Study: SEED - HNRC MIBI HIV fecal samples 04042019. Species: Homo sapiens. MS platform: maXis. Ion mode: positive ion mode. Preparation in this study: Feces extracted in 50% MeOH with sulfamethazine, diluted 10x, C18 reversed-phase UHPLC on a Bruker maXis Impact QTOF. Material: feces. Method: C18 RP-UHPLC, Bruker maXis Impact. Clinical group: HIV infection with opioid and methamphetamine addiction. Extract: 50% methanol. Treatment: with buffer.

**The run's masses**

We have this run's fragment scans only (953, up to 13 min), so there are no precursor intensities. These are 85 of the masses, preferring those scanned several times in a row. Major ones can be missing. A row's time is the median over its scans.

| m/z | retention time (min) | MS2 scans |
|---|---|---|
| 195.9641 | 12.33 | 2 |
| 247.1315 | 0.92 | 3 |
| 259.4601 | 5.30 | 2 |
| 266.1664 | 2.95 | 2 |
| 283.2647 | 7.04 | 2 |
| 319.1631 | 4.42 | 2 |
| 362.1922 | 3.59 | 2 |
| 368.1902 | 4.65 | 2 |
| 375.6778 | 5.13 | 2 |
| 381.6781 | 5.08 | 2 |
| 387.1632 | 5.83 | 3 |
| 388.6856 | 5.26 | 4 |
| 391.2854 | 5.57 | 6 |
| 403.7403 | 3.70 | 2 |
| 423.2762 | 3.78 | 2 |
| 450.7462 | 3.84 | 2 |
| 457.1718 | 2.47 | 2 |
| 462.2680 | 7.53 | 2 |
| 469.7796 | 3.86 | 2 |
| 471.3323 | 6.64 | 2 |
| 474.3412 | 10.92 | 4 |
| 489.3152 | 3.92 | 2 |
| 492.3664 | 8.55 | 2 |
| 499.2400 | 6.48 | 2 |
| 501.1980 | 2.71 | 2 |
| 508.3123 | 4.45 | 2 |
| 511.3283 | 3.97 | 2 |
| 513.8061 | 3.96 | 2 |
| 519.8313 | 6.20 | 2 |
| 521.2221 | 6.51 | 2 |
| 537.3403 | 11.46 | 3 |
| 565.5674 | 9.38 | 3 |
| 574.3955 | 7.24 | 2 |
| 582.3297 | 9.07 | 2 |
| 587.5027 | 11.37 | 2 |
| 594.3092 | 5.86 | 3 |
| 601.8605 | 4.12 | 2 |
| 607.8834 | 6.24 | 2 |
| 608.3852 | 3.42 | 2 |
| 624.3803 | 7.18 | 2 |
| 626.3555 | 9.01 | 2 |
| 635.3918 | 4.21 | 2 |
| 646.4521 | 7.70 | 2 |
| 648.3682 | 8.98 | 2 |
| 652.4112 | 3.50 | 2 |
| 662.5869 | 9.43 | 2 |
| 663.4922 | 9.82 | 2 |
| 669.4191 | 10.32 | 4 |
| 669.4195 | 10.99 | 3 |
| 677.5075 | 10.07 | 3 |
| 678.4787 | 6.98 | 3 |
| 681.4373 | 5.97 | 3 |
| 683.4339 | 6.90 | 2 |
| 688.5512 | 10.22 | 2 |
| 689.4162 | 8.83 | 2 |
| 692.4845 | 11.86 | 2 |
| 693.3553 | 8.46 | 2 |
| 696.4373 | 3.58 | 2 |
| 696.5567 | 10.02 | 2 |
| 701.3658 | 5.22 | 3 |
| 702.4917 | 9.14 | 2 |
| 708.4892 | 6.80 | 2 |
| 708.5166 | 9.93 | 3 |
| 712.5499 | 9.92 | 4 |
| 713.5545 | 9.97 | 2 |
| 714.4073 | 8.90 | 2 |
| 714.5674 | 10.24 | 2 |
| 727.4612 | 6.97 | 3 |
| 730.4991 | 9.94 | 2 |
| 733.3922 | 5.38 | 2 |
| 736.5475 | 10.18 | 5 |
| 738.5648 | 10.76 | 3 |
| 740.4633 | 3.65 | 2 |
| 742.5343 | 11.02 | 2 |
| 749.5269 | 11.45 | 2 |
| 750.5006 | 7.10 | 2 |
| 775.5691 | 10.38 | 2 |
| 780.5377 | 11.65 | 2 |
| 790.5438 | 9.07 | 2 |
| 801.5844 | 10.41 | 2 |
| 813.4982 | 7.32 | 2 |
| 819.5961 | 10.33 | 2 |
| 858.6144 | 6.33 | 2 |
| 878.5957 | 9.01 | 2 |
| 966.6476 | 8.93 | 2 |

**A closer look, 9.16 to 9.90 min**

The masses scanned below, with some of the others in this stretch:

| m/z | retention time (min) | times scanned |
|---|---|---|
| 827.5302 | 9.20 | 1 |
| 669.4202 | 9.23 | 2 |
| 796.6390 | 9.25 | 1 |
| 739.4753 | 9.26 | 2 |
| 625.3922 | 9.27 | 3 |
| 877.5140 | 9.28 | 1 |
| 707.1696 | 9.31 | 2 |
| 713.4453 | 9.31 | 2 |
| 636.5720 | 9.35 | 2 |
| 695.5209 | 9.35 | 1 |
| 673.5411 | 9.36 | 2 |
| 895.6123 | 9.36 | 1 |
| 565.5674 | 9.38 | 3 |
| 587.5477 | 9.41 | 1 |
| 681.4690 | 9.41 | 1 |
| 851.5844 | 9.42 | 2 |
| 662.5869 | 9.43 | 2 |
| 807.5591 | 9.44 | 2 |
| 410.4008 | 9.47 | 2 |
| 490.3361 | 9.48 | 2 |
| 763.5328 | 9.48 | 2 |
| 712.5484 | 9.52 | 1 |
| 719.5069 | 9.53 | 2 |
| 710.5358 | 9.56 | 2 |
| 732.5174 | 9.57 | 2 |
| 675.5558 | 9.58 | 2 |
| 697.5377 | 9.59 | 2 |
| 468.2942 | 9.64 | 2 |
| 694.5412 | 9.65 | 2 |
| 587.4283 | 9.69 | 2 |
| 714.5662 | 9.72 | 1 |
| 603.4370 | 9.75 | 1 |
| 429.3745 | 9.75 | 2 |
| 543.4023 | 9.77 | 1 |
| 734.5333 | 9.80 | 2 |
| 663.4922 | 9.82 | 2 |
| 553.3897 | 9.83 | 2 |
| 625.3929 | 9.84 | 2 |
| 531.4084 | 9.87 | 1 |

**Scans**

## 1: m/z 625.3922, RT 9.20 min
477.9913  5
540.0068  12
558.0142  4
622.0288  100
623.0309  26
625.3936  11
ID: Best ion formula, uncertain: C32H58NaO10+. This ion alone may not settle the call. Some main peaks are unassigned, so the spectrum may be mixed.

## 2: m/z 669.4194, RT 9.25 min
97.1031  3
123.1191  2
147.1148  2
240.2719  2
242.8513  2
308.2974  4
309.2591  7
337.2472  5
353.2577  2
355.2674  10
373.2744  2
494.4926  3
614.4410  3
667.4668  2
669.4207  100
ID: Reads as siloxane background ion. A better scan would help confirm this.

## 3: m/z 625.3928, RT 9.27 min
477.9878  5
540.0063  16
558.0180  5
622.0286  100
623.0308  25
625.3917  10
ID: Best ion formula, uncertain: C32H58NaO10+. This ion alone may not settle the call. Some main peaks are unassigned, so the spectrum may be mixed.

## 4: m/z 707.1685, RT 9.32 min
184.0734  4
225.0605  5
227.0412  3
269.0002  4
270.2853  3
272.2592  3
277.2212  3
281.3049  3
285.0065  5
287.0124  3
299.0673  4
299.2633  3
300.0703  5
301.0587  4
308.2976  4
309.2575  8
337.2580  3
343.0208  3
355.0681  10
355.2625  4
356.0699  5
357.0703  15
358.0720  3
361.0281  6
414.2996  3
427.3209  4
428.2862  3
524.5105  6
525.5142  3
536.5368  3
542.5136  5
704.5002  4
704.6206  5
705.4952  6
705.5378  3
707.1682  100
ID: Reads as siloxane background ion. A better scan would help confirm this.

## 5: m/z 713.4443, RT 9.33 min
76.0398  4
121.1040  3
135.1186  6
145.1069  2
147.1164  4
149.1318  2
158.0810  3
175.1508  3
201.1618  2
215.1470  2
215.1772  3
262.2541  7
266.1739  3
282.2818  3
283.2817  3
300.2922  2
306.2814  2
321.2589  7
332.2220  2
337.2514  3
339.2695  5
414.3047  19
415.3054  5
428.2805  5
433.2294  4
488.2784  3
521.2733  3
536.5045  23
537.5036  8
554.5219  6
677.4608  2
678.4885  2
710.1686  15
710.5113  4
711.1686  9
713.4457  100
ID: Best ion formula, uncertain: C36H66NaO12+. This ion alone may not settle the call.

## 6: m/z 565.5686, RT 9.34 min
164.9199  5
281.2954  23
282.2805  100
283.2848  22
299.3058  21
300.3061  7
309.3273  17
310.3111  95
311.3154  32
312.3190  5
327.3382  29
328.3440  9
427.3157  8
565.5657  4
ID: Best ion formula, uncertain: C36H73N2O2+. The call may need more than this one scan.

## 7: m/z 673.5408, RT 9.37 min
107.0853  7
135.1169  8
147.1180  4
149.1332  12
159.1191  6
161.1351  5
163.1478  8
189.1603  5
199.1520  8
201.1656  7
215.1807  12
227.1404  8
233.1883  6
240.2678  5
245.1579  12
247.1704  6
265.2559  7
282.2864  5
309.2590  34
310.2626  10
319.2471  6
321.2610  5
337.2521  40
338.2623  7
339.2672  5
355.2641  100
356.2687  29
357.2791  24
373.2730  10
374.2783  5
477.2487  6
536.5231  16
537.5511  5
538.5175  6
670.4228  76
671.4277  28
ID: Composition C42H73O6+; not identified further. A better scan would help confirm this.

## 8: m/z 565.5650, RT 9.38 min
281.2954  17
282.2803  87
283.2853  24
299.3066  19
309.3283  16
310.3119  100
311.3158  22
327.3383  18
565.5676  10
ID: [M+H]+ of C36H72N2O2; probably N-[2-(hexadecanoylamino)ethyl]octadecanamide, CCCCCCCCCCCCCCCCCC(=O)NCCNC(=O)CCCCCCCCCCCCCCC or a near isomer.
Fragment ions: 282.2803 = C18H36NO+; 299.3066 = C18H39N2O+; 309.3283 = C20H41N2+; 310.3119 = C20H40NO+; 327.3383 = C20H43N2O+; 565.5676 = precursor

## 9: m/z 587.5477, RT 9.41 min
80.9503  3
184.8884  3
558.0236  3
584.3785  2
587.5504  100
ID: Appears at about the same time as scan 8, and the two masses fit one molecule, C36H72N2O2, as [M+H]+ there and [M+Na]+ here. So this ion is probably C36H72N2NaO2+.

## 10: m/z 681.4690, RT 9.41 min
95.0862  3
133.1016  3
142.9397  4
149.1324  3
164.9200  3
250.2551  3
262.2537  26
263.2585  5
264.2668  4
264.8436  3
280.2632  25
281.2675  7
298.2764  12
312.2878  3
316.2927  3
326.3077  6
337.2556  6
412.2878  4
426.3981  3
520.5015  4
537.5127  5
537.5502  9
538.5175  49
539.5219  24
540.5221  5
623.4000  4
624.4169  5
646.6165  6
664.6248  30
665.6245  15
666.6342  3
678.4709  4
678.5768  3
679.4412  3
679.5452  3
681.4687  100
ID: Small ions: 133.1016 C10H13+, 95.0862 C7H11+.

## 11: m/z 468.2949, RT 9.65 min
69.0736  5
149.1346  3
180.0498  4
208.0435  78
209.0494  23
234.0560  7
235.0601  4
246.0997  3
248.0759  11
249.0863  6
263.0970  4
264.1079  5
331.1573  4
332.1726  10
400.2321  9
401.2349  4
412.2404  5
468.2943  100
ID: Tentative formulas, best first: C23H43NNaO7+, score 0.30.

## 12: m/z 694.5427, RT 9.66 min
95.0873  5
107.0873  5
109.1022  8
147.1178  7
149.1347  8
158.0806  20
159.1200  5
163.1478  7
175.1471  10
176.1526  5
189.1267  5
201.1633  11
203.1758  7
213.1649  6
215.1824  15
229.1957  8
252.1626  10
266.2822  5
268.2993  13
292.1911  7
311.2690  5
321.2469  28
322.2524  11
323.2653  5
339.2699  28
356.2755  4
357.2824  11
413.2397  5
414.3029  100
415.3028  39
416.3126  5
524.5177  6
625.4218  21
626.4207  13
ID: Small ions: 147.1178 C11H15+, 109.1022 C8H13+.

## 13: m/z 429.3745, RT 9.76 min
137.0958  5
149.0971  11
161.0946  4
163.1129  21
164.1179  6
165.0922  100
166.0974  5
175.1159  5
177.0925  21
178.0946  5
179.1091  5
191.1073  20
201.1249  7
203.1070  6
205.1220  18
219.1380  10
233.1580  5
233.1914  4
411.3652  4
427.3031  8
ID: C29H49O2+; most likely C29H48O2 as [M+H]+. No structure assigned. A better scan would help confirm this.
Fragment ions: 149.0971 = C10H13O+; 163.1129 = C11H15O+; 165.0922 = C10H13O2+; 177.0925 = C11H13O2+; 191.1073 = C12H15O2+; 233.1914 = C16H25O+; 411.3652 = C29H47O+
Chance of each structure for C29H48O2 [M+H]+: Cc1c(C)c2c(c(C)c1O)CCC(C)(C=CCC(C)CCCC(C)CCCC(C)C)O2: 20%; Cc1c(C)c2c(c(C)c1O)CCC(C)(CCCC(C)CCCC(C)CCC1CC1C)O2: 3%; C=C(C)C(CCC(C)CCCC(C)C)CCC1(C)CCc2c(C)c(O)c(C)c(C)c2O1: 3%; other: 74%

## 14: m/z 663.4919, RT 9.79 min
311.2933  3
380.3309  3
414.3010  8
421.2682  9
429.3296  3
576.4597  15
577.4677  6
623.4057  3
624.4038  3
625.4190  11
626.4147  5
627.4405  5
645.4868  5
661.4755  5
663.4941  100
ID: Composition C36H68N2NaO7+; not identified further. A better scan would help confirm this.

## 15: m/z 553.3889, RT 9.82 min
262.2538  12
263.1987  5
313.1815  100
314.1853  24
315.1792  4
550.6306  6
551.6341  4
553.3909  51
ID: Composition C30H58NaO5S+; not identified further. This ion alone may not settle the call.

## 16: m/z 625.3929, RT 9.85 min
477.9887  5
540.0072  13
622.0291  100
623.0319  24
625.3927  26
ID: Composition C32H58NaO10+; not identified further. This ion alone may not settle the call. Some main peaks are unassigned, so the spectrum may be mixed.

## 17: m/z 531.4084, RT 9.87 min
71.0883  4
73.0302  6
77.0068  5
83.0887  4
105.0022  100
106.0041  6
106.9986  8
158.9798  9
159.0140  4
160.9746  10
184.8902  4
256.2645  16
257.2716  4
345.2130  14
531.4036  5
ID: [M+H]+ of C30H58O5S; probably CCCCCCCCCCCCOC(=O)CCSCCC(=O)OCCCCCCC(O)CCCCC or a near isomer.
Fragment ions: 77.0068 = C2H5OS+; 105.0022 = C3H5O2S+; 106.9986 = C2H3O5+; 345.2130 = C18H33O4S+

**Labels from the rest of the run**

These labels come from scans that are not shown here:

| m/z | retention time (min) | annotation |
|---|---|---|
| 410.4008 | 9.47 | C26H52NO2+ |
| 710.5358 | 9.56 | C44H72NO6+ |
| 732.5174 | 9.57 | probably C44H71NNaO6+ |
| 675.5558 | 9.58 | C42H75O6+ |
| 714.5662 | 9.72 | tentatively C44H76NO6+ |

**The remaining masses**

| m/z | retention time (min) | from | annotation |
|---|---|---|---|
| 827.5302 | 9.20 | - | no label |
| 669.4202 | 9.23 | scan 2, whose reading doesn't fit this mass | no label |
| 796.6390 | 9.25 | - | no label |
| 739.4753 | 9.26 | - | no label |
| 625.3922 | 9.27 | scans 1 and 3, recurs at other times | tentatively C32H58NaO10+ (the spectrum may be mixed) (perhaps background, or a peak's tail) |
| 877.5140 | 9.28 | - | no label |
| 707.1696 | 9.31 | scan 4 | probably a siloxane background ion |
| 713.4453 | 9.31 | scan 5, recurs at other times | tentatively C36H66NaO12+ (perhaps background, or a peak's tail) |
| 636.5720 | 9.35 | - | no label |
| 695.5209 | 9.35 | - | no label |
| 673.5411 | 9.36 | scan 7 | probably C42H73O6+ |
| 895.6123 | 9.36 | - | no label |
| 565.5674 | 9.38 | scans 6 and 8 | likely N-[2-(hexadecanoylamino)ethyl]octadecanamide or an isomer, C36H72N2O2 [M+H]+, usually a lab contaminant |
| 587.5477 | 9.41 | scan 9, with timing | probably [M+Na]+ of the molecule that gives 565.5674 (likely N-[2-(hexadecanoylamino)ethyl]octadecanamide or an isomer), usually a lab contaminant |
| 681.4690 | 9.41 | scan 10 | no label |
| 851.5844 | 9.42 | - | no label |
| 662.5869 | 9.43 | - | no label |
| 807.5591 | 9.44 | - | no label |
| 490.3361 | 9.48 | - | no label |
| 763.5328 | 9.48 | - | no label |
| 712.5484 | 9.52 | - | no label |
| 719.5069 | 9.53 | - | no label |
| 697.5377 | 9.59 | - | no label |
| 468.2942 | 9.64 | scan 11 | no label |
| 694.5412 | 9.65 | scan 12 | no label |
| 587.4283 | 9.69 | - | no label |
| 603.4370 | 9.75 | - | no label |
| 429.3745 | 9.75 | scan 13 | probably C29H48O2 [M+H]+ |
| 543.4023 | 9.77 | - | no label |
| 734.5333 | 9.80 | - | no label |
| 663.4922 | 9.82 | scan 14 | probably C36H68N2NaO7+ |
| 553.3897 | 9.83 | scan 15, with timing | probably [M+Na]+ of the molecule that gives 531.4084 (likely CCCCCCCCCCCCOC(=O)CCSCCC(=O)OCCCCCCC(O)CCCCC or an isomer), usually a lab contaminant |
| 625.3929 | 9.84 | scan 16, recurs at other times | probably C32H58NaO10+ (the spectrum may be mixed) (perhaps background, or a peak's tail) |
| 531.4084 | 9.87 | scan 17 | likely CCCCCCCCCCCCOC(=O)CCSCCC(=O)OCCCCCCC(O)CCCCC or an isomer, C30H58O5S [M+H]+, usually a lab contaminant |

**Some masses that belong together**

- At 9.38 min, 2 masses probably come from one molecule, likely N-[2-(hexadecanoylamino)ethyl]octadecanamide or an isomer (C36H72N2O2), usually a lab contaminant: 565.5674 [M+H]+ and 587.5477 [M+Na]+.
- At 9.87 min, 2 masses probably come from one molecule, likely CCCCCCCCCCCCOC(=O)CCSCCC(=O)OCCCCCCC(O)CCCCC or an isomer (C30H58O5S), usually a lab contaminant: 531.4084 [M+H]+ and 553.3897 [M+Na]+.